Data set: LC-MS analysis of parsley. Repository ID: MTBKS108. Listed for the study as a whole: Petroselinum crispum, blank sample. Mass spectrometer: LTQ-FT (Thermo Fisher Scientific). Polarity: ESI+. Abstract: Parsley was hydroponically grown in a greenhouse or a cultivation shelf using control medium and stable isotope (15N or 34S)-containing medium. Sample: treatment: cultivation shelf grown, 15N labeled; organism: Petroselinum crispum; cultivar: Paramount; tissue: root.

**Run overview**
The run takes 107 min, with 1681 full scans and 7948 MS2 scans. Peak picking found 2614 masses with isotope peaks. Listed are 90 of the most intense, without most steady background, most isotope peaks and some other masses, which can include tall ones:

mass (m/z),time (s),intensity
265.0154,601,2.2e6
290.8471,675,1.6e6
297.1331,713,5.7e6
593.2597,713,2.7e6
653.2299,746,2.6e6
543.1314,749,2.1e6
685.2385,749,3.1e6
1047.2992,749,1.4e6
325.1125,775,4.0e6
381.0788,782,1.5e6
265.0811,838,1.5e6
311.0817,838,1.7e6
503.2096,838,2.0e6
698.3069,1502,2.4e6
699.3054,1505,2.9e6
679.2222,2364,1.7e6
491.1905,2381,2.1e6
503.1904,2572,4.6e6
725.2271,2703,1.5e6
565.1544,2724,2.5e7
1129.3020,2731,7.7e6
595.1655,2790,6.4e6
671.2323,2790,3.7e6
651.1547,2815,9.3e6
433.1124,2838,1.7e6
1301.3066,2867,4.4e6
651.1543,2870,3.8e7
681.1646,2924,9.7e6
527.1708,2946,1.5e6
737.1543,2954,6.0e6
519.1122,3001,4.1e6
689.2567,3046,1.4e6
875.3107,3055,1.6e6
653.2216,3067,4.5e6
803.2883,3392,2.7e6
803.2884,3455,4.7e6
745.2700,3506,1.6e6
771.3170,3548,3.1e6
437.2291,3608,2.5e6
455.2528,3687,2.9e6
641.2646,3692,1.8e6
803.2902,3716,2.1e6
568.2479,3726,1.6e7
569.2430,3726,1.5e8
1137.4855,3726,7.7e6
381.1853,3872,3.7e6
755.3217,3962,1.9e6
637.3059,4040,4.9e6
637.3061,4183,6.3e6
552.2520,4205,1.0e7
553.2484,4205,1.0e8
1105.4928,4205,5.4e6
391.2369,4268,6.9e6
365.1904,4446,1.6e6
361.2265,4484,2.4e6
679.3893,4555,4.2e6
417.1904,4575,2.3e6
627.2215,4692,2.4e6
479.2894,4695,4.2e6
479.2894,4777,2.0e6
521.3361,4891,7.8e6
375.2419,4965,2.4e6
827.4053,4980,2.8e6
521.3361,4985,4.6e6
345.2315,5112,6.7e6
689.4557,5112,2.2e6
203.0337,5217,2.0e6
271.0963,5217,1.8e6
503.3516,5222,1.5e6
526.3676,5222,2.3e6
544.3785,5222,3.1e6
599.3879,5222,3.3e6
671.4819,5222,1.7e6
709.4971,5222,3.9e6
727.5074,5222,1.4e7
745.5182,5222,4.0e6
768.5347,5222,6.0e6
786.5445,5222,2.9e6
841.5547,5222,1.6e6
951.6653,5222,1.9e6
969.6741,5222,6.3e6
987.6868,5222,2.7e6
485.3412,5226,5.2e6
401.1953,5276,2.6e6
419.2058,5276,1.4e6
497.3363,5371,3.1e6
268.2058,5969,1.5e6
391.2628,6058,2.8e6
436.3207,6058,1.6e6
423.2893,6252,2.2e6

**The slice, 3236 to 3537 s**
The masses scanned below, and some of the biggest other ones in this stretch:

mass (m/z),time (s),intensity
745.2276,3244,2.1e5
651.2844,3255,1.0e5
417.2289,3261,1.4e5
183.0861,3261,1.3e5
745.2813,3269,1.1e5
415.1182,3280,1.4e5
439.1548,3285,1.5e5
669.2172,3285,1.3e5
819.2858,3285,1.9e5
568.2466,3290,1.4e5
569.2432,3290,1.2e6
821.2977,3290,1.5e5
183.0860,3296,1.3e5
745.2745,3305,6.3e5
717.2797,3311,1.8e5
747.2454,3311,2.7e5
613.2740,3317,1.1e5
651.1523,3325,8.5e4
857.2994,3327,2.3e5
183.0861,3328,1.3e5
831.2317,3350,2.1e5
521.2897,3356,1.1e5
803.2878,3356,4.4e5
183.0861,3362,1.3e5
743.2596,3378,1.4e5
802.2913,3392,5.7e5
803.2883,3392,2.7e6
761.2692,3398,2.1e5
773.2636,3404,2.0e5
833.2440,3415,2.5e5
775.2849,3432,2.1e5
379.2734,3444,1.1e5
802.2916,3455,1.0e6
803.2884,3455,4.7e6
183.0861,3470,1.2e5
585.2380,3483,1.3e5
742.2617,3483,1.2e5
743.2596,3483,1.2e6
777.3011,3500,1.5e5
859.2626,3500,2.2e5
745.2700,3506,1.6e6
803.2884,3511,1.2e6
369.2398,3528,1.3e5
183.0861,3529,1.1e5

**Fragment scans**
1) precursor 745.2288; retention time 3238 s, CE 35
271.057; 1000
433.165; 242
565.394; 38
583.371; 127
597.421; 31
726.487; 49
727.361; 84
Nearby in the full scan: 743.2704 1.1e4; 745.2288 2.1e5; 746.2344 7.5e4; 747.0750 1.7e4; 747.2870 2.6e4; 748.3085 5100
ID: Ranked ion formulas (unconfirmed): C31H41N2O19+, score 0.18.

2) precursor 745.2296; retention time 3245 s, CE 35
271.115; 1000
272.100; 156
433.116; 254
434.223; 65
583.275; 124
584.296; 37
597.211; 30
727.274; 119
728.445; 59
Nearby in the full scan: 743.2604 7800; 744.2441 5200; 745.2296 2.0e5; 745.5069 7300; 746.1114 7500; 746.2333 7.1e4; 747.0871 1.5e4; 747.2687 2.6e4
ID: Ranked ion formulas (unconfirmed): C32H45N2O14S2+, score 0.15.

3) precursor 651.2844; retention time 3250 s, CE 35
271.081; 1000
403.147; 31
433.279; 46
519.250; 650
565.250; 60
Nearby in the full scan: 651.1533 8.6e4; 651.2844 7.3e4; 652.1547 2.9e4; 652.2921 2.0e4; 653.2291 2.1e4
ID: Ranked ion formulas (unconfirmed): C23H48N4O15P+, score 0.40. The spectrum may be mixed.

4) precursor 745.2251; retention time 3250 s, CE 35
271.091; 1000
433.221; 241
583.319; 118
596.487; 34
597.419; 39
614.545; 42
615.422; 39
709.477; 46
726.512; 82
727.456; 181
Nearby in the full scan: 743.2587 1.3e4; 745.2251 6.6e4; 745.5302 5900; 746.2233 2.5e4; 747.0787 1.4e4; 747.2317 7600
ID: Ranked ion formulas (unconfirmed): C38H37N2O14+, score 0.08.

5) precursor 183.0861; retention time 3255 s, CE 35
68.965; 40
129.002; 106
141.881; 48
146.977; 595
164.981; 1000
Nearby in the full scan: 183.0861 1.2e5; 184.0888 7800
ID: Reads as inorganic or metal-containing ion. A better scan would help confirm this. Estimated probability 0.78.

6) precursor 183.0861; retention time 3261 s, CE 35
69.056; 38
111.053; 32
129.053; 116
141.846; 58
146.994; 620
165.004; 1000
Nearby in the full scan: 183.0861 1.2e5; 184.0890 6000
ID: Reads as inorganic or metal-containing ion. A better scan would help confirm this. Estimated probability 0.78.

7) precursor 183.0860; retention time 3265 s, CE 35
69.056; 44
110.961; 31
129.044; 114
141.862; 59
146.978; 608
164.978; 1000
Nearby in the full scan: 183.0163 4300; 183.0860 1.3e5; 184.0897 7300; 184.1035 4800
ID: Reads as inorganic or metal-containing ion. Estimated probability 0.80.

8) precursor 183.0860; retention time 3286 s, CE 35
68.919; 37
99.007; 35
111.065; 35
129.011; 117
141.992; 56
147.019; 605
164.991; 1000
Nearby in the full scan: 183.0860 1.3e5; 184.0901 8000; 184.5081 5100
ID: Tentative composition C6H15O6+. Some main peaks are unassigned, so the spectrum may be mixed.

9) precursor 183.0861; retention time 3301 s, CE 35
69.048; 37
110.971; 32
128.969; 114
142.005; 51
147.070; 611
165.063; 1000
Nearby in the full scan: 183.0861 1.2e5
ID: Tentative composition C6H15O6+. Some main peaks are unassigned, so the spectrum may be mixed.

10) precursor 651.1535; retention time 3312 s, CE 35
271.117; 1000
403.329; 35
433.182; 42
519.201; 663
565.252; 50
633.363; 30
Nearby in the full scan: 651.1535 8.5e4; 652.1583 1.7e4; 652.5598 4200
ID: Ion formula C29H31O17+; adduct and structure open. A better scan would help confirm this. Estimated probability 0.98.
Assigned peaks: 271.117 = C13H19O6+

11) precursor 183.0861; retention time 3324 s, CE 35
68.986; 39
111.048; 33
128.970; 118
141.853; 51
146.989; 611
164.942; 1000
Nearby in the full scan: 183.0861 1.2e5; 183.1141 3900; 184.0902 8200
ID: Reads as inorganic or metal-containing ion. A better scan would help confirm this. Estimated probability 0.78.

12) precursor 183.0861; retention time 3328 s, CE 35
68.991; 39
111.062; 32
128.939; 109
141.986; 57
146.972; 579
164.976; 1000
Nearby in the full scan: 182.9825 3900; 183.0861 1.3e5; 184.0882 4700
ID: Reads as inorganic or metal-containing ion. Estimated probability 0.80.

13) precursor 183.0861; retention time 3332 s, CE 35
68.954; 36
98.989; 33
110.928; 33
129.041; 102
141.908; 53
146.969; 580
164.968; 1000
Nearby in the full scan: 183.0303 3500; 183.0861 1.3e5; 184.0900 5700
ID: Reads as inorganic or metal-containing ion. A better scan would help confirm this. Estimated probability 0.78.

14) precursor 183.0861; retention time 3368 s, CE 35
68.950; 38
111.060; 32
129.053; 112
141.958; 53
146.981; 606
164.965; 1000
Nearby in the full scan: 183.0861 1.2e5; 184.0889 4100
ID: Tentative composition C6H15O6+. Some main peaks are unassigned, so the spectrum may be mixed.

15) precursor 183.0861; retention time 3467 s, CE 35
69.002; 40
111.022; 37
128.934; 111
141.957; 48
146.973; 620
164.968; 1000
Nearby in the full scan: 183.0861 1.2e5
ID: Tentative composition C6H15O6+. Some main peaks are unassigned, so the spectrum may be mixed.

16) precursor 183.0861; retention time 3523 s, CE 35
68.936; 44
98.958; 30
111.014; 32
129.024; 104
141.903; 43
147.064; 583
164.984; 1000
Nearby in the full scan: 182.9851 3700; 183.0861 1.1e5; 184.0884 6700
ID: Tentative composition C6H15O6+. Some main peaks are unassigned, so the spectrum may be mixed.

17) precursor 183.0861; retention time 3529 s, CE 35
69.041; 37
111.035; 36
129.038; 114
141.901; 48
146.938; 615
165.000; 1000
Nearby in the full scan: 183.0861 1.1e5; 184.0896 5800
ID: Tentative composition C6H15O6+. A better scan would help confirm this. Some main peaks are unassigned, so the spectrum may be mixed.

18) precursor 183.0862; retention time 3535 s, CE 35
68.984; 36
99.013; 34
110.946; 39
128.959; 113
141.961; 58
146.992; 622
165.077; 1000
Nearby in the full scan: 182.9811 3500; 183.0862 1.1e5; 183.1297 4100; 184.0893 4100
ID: Tentative composition C6H15O6+.

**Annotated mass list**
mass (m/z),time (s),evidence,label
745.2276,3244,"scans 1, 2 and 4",unlabelled
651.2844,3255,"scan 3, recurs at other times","unlabelled (perhaps background, or a peak's tail)"
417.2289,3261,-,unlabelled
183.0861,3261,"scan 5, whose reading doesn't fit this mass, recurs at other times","unlabelled (perhaps background, or a peak's tail)"
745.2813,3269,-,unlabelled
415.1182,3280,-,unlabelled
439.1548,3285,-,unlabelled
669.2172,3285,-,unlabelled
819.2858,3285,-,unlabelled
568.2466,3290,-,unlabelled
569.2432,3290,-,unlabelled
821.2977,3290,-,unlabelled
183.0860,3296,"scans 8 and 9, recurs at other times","tentatively C6H15O6+ (the spectrum may be mixed) (perhaps background, or a peak's tail)"
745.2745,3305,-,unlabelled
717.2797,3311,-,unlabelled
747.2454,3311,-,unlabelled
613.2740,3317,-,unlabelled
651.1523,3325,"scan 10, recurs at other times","probably C29H31O17+ (perhaps background, or a peak's tail)"
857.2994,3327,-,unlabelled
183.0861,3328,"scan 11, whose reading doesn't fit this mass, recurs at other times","unlabelled (perhaps background, or a peak's tail)"
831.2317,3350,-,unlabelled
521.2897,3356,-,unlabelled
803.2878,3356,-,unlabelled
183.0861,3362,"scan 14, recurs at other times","tentatively C6H15O6+ (the spectrum may be mixed) (perhaps background, or a peak's tail)"
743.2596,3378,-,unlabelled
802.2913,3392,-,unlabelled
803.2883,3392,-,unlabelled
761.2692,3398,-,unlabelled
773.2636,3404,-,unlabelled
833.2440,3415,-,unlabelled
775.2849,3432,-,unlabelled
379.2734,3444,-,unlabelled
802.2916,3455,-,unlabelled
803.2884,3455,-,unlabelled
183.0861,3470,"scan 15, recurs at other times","tentatively C6H15O6+ (the spectrum may be mixed) (perhaps background, or a peak's tail)"
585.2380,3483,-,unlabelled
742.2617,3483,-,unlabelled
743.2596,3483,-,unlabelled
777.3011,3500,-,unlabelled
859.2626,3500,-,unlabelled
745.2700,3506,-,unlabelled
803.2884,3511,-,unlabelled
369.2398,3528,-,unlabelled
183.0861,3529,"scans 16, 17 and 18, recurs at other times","tentatively C6H15O6+ (the spectrum may be mixed) (perhaps background, or a peak's tail)"